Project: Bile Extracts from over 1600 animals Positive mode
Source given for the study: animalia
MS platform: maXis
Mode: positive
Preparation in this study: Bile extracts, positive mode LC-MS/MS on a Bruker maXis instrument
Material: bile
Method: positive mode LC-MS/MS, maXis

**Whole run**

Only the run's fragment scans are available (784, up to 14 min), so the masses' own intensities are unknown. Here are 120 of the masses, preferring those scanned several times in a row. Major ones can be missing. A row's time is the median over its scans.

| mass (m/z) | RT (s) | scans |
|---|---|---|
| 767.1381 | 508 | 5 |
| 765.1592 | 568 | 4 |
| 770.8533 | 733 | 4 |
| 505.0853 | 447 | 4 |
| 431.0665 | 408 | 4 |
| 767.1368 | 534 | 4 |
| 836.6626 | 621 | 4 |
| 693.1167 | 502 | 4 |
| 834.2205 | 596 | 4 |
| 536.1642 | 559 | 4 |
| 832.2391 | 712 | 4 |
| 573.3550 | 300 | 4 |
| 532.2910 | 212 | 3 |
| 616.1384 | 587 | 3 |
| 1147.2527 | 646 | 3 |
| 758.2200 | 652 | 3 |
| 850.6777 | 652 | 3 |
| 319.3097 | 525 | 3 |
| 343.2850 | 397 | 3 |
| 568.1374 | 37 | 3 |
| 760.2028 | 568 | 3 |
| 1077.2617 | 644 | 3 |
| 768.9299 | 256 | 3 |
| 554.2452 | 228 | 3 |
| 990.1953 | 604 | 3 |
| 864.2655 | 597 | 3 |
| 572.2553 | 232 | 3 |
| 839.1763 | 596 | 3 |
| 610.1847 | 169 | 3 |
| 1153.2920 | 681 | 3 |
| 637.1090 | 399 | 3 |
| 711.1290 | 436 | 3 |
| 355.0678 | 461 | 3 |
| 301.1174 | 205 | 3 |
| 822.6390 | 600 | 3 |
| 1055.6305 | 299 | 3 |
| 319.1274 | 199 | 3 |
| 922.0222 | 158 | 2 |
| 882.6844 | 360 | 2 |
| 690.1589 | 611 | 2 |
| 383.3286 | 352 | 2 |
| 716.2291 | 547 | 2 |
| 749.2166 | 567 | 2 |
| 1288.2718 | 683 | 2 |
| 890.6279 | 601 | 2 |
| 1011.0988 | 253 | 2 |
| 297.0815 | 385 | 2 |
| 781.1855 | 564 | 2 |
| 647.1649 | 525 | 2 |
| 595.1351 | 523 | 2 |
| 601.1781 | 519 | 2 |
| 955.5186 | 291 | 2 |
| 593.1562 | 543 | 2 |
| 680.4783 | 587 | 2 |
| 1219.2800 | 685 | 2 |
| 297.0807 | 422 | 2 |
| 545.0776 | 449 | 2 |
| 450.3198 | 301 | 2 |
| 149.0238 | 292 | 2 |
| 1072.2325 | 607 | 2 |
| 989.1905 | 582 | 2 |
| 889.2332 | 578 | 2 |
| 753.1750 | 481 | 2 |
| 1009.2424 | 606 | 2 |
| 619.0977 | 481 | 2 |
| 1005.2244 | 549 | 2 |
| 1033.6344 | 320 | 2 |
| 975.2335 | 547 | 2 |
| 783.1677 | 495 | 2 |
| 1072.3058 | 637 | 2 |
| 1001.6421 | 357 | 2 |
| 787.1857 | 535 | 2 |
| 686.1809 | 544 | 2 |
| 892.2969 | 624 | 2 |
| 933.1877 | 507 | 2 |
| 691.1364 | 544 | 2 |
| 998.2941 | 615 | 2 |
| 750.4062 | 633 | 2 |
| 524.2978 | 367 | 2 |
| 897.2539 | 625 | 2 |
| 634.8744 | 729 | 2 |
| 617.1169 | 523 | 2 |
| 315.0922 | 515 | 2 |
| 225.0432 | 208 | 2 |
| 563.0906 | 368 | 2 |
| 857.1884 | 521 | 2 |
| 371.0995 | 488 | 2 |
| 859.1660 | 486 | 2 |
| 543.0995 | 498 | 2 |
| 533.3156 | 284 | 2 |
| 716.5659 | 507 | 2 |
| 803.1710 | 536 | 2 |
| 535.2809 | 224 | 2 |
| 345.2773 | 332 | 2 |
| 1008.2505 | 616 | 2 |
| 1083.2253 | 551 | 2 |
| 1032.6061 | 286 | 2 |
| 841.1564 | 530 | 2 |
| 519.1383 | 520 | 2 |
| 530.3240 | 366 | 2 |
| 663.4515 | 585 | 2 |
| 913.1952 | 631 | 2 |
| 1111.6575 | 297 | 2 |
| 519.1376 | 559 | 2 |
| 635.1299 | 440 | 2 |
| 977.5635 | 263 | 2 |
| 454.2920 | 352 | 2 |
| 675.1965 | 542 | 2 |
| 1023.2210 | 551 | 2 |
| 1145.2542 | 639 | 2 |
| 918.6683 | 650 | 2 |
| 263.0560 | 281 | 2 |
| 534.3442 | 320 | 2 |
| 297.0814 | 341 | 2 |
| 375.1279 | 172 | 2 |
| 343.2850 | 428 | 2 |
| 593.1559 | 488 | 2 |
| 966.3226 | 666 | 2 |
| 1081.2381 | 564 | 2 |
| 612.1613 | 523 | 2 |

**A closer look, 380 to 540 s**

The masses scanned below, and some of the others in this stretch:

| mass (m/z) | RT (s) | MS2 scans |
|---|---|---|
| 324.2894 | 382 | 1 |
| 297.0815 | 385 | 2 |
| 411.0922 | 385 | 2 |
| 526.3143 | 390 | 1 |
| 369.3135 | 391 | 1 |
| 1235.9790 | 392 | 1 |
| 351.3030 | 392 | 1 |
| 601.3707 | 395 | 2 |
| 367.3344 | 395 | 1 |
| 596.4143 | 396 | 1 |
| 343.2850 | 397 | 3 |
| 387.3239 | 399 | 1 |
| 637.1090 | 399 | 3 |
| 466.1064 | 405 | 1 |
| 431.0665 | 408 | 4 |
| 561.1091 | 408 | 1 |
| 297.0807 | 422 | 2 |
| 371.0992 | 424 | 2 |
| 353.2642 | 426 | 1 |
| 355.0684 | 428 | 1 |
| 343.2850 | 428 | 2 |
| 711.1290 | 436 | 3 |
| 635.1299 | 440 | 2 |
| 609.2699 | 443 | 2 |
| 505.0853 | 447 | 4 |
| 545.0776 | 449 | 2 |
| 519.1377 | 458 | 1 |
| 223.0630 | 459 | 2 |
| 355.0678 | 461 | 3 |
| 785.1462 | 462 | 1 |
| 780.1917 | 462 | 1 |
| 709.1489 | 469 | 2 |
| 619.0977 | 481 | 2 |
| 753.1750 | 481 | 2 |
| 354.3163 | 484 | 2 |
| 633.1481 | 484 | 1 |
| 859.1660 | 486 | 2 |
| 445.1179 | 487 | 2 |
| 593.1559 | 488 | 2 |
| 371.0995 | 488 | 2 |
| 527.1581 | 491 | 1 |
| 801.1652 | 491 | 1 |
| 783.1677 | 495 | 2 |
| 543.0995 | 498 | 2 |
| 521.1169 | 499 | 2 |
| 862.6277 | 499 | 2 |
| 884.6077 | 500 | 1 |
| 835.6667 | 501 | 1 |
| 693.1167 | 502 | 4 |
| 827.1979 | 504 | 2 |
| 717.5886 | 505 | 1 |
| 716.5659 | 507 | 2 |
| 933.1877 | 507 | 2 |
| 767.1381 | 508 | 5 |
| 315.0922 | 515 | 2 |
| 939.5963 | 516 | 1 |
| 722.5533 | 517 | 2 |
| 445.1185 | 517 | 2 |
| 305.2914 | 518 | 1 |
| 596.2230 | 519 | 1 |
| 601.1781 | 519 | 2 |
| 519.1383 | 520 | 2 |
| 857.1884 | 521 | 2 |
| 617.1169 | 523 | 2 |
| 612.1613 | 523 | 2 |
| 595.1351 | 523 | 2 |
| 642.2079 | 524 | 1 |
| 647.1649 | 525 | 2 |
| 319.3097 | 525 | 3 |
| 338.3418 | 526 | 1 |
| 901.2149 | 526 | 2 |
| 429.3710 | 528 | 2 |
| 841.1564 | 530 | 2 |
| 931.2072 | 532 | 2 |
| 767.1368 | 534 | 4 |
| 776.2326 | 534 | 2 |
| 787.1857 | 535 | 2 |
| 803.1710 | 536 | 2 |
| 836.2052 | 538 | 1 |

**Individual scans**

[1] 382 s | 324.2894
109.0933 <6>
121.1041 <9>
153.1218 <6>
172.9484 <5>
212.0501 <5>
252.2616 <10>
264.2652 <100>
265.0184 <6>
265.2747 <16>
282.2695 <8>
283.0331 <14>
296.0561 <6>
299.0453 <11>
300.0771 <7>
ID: Best ion formula, uncertain: C20H38NO2+. Some main peaks are unassigned, so the spectrum may be mixed.

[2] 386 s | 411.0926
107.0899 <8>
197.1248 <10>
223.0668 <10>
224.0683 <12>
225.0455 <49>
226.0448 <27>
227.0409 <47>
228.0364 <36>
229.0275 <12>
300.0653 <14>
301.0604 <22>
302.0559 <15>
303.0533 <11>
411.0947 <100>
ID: Unknown.

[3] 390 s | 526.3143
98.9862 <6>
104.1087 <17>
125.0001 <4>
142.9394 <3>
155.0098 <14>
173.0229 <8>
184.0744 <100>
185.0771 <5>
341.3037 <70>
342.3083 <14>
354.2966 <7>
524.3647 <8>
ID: Tentatively the lipid LPS 18:0 (C24H48NO9P, [M+H]+).
Assigned peaks: 125.0001 C2H6O4P+ | 155.0098 C3H8O5P+ | 341.3037 C21H41O3+ (C3H8NO6P lost) | 354.2966 C21H40NO3+ (C3H9O6P lost)

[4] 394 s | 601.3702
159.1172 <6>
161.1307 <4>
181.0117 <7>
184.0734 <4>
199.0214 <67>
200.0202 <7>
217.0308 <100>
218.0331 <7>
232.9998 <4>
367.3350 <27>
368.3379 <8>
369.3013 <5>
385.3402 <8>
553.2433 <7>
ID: C33H54NaO8+; most likely C33H54O8 as [M+Na]+. No structure assigned.
Assigned peaks: 159.1172 C12H15+ | 199.0214 C6H8NaO6+ | 217.0308 C6H10NaO7+ | 369.3013 C22H41O4+ | 385.3402 C25H46NaO+

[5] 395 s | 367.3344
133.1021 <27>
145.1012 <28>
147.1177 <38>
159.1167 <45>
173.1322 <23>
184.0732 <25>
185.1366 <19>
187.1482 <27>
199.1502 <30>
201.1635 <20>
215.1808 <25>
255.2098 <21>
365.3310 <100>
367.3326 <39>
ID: Best ion formula, uncertain: C27H43+.
Assigned peaks: 133.1021 C10H13+ | 145.1012 C11H13+ | 147.1177 C11H15+ | 159.1167 C12H15+ | 173.1322 C13H17+ (C14H26 lost) | 187.1482 C14H19+ (C13H24 lost) | 201.1635 C15H21+ (C12H22 lost) | 215.1808 C16H23+ (C11H20 lost) | 255.2098 C19H27+ (C8H16 lost)

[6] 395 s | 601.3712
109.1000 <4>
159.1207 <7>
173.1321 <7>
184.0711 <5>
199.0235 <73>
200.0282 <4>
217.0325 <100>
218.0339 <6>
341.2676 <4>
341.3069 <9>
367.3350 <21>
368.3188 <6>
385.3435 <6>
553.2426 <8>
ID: C33H54NaO8+; most likely C33H54O8 as [M+Na]+. No structure assigned.
Assigned peaks: 173.1321 C13H17+ | 199.0235 C8H7O6+ | 341.3069 C21H41O3+

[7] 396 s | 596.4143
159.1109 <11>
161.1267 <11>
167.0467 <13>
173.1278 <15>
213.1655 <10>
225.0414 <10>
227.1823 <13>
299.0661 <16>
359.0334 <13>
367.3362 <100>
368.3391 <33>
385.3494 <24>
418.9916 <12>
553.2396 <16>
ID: Appears at about the same time as scan 4, and together they fit one molecule, C33H54O8, as [M+Na]+ there and [M+NH4]+ here. So this ion is probably C33H58NO8+.

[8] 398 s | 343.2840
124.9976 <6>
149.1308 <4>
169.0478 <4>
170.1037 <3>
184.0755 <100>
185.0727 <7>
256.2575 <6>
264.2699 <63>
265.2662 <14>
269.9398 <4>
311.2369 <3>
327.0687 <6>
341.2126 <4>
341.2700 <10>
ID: Formula candidates: C21H35N4+ 0.11.

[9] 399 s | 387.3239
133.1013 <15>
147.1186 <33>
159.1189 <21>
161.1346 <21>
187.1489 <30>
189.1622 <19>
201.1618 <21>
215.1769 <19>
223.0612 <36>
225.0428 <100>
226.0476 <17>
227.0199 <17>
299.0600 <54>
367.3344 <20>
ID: The ion is C26H43O2+. A better scan would help confirm this. Some main peaks are unassigned, so the spectrum may be mixed.

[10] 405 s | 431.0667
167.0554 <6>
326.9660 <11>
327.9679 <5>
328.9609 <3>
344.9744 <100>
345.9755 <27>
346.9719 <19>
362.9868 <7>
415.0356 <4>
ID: Reads as inorganic or metal-containing ion.

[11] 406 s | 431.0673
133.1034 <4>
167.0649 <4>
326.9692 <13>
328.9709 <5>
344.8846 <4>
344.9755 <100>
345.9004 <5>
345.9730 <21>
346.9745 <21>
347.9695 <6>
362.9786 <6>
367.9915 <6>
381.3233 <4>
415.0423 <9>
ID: Reads as inorganic or metal-containing ion.

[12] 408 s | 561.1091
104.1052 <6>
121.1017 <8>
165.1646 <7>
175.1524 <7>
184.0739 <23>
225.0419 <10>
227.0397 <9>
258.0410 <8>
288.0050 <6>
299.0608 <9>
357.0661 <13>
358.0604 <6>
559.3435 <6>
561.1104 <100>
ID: Small ions: 165.1646 C12H21+, 121.1017 C9H13+.

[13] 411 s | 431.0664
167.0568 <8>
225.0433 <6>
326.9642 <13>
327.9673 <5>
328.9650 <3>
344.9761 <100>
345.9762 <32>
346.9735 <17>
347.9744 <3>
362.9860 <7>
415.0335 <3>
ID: Reads as inorganic or metal-containing ion.

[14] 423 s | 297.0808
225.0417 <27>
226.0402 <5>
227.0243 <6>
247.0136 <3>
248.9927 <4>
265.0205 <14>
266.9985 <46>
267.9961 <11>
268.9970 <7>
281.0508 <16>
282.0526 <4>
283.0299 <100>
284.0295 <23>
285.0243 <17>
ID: Reads as siloxane background ion.

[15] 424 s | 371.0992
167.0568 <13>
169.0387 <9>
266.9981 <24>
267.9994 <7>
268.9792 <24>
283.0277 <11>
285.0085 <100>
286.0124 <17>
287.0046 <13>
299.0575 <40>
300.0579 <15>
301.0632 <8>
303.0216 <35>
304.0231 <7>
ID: Reads as siloxane background ion.

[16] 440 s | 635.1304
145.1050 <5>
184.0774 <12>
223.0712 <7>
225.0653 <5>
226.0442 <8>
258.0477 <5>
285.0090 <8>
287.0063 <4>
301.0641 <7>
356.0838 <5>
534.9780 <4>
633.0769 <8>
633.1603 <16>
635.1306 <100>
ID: Reads as siloxane background ion. A better scan would help confirm this.

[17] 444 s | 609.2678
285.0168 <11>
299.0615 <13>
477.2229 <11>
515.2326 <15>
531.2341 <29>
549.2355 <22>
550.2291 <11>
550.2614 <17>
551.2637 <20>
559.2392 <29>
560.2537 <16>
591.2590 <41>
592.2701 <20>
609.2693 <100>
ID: Best ion formula, uncertain: C35H37N4O6+.
Assigned peaks: 477.2229 C29H33O6+ (C6H4N4 lost) | 549.2355 C34H33N2O5+ (CH4N2O lost) | 550.2291 C33H32N3O5+ (C2H5NO lost) | 551.2637 C33H35N4O4+ (C2H2O2 lost) | 591.2590 C35H35N4O5+ (H2O lost) | 609.2693 C35H37N4O6+ precursor

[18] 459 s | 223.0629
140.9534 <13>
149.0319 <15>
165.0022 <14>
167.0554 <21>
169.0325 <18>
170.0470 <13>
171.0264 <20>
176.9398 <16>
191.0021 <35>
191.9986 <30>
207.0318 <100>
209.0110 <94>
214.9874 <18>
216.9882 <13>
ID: Reads as metal adduct ion.

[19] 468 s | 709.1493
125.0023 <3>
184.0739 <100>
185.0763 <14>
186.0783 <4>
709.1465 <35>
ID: Formula candidates: C28H34N2NaO16S+ 0.20.

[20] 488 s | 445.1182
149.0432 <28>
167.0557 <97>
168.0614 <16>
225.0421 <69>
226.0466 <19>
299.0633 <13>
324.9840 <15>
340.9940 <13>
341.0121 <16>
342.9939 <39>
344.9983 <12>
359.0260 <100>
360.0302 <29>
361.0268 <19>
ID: Reads as siloxane background ion.

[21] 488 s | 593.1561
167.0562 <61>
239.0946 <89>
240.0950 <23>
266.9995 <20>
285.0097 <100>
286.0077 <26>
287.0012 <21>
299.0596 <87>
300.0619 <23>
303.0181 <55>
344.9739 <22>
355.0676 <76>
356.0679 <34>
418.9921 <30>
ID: Reads as siloxane background ion.

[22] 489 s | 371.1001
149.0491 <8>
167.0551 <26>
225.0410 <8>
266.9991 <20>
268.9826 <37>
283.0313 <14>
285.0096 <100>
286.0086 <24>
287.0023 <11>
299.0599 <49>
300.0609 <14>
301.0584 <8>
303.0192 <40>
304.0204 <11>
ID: Reads as siloxane background ion.

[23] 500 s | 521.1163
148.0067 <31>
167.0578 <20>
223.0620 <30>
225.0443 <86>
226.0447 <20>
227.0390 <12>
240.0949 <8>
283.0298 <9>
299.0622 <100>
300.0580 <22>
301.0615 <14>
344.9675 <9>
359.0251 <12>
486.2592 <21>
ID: Reads as siloxane background ion. A better scan would help confirm this.

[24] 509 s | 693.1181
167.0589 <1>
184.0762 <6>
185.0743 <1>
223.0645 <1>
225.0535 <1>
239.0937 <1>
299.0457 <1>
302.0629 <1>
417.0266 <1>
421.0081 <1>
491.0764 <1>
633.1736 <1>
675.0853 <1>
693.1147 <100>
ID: Reads as inorganic or metal-containing ion. A better scan would help confirm this.

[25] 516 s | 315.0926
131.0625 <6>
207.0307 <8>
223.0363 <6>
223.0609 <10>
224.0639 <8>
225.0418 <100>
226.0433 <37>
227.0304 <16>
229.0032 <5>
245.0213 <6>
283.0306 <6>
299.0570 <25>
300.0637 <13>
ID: Reads as siloxane background ion.

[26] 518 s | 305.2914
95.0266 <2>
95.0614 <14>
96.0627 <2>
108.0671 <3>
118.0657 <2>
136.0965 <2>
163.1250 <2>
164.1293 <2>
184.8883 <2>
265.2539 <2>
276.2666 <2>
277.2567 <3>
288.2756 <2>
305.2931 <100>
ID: C20H37N2+; most likely C20H36N2 as [M+H]+. No structure assigned. A better scan would help confirm this.
Assigned peaks: 95.0614 C5H7N2+ | 118.0657 C8H8N+ | 276.2666 C19H34N+ (CH3N lost) | 305.2931 C20H37N2+ precursor
Possible structures for C20H36N2 [M+H]+ (probability): 37% 2-hexadecylpyrazine, CCCCCCCCCCCCCCCCc1cnccn1 | 9% 2-heptadec-1-enyl-1H-imidazole, CCCCCCCCCCCCCCCC=Cc1ncc[nH]1 | 4% 2-hexadecylpyrimidine, CCCCCCCCCCCCCCCCc1ncccn1 | 4% 4-hexadecylpyrimidine, CCCCCCCCCCCCCCCCc1ccncn1 | 46% other

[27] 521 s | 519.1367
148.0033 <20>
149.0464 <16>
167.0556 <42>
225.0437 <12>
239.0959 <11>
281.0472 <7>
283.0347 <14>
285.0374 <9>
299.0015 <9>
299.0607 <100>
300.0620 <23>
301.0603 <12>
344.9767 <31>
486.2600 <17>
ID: Reads as siloxane background ion.

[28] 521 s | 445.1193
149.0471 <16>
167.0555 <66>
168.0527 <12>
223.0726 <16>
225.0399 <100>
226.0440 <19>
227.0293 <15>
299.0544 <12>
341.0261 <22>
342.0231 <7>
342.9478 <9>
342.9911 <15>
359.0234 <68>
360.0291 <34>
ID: Reads as siloxane background ion.

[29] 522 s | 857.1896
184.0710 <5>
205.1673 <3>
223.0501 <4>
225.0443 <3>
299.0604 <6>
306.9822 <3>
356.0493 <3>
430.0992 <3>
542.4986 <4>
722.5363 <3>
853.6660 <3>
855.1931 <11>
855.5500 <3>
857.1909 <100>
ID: Reads as siloxane background ion. A better scan would help confirm this.

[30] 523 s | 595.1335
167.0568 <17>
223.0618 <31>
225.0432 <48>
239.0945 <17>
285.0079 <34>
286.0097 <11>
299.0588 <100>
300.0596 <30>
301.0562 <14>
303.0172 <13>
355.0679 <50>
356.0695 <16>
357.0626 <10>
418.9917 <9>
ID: Reads as siloxane background ion.

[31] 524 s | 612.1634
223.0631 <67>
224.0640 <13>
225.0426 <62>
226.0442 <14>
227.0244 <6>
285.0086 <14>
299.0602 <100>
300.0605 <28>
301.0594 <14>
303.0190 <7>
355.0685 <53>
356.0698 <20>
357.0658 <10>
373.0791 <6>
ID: Reads as siloxane background ion.

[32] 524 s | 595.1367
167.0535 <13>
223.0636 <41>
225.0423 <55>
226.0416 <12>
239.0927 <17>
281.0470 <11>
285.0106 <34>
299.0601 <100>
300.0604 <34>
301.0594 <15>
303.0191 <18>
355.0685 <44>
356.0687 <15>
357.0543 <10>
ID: Reads as siloxane background ion.

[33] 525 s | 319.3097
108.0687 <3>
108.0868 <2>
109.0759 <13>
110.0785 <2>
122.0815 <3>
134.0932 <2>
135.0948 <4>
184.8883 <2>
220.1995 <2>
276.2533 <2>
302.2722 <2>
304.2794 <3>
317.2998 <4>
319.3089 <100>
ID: Best ion formula, uncertain: C21H39N2+. A better scan would help confirm this.

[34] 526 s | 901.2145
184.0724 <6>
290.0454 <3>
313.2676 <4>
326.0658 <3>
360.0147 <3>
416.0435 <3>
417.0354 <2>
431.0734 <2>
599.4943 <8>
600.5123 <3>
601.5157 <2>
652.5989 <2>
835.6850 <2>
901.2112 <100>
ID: Unassigned.

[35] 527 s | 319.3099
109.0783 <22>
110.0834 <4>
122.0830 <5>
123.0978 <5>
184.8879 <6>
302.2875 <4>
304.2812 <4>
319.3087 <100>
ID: Best ion formula, uncertain: C21H39N2+. A better scan would help confirm this.

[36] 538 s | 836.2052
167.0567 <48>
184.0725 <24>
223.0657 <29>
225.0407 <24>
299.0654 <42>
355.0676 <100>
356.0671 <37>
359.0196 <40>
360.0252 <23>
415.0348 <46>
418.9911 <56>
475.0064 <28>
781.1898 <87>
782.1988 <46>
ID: Reads as siloxane background ion.

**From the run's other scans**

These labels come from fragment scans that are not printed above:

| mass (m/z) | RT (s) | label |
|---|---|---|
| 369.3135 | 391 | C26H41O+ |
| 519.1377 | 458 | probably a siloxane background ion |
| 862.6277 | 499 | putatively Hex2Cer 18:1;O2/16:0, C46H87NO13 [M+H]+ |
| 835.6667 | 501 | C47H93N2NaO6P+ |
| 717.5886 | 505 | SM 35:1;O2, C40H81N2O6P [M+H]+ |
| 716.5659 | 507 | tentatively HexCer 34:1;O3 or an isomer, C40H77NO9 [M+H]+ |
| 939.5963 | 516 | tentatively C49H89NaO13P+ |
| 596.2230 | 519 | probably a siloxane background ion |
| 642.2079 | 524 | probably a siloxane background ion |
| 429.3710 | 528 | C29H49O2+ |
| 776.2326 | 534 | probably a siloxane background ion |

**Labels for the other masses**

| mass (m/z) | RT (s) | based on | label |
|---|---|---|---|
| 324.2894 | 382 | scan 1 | tentatively C20H38NO2+ (the spectrum may be mixed) |
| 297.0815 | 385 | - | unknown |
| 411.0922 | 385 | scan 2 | unknown |
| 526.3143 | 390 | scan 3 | tentatively LPS 18:0, C24H48NO9P [M+H]+ |
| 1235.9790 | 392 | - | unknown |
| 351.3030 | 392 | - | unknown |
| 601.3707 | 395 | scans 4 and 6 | probably C33H54O8 [M+Na]+ |
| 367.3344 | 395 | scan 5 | tentatively C27H43+ |
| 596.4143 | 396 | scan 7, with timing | probably [M+NH4]+ of the molecule that gives 601.3707 (C33H54O8) |
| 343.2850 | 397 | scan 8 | unknown |
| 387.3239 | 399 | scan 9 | probably C26H43O2+ (the spectrum may be mixed) |
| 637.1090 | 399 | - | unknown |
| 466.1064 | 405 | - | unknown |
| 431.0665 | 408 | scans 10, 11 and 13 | probably an inorganic or metal-containing ion |
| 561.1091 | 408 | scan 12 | unknown |
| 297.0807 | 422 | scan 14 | probably a siloxane background ion |
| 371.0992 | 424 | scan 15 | probably a siloxane background ion |
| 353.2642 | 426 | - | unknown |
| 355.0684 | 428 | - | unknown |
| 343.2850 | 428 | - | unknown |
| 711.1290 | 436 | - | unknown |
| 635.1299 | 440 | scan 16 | probably a siloxane background ion |
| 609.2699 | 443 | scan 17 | tentatively C35H37N4O6+ |
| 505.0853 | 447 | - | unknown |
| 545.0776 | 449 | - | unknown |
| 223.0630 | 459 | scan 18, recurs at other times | probably a metal adduct ion (perhaps background, or a peak's tail) |
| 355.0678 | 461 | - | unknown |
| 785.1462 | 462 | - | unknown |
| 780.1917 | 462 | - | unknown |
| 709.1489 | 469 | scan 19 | unknown |
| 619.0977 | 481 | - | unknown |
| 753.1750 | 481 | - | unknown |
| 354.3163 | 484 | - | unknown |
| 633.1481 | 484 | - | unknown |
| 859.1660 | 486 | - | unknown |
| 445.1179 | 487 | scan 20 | probably a siloxane background ion |
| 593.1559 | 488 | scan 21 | probably a siloxane background ion |
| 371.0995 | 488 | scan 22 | probably a siloxane background ion |
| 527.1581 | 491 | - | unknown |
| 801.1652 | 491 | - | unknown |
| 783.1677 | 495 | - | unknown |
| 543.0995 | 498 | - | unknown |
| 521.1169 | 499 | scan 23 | probably a siloxane background ion |
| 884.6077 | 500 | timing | probably [M+Na]+ of the molecule that gives 862.6277 (putatively Hex2Cer 18:1;O2/16:0) |
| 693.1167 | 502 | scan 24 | probably an inorganic or metal-containing ion |
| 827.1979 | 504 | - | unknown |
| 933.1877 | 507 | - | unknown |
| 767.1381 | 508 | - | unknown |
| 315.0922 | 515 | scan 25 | probably a siloxane background ion |
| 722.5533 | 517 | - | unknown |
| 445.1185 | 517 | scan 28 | probably a siloxane background ion |
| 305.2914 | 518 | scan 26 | probably C20H36N2 [M+H]+ |
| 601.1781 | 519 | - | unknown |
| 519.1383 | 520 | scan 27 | probably a siloxane background ion |
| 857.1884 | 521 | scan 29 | probably a siloxane background ion |
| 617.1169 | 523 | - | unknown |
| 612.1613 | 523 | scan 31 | probably a siloxane background ion |
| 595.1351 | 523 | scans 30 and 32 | probably a siloxane background ion |
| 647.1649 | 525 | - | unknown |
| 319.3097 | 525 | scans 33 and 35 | tentatively C21H39N2+ |
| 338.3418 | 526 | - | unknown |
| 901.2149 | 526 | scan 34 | unknown |
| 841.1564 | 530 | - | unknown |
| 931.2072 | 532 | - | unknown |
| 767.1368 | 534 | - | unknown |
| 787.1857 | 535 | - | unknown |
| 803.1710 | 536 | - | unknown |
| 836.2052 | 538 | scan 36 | probably a siloxane background ion |

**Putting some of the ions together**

- At 395 s, 2 masses probably come from one molecule, C33H54O8: 601.3707 [M+Na]+ and 596.4143 [M+NH4]+.
- At 499 s, 2 masses probably come from one molecule, putatively Hex2Cer 18:1;O2/16:0 (C46H87NO13): 862.6277 [M+H]+ and 884.6077 [M+Na]+.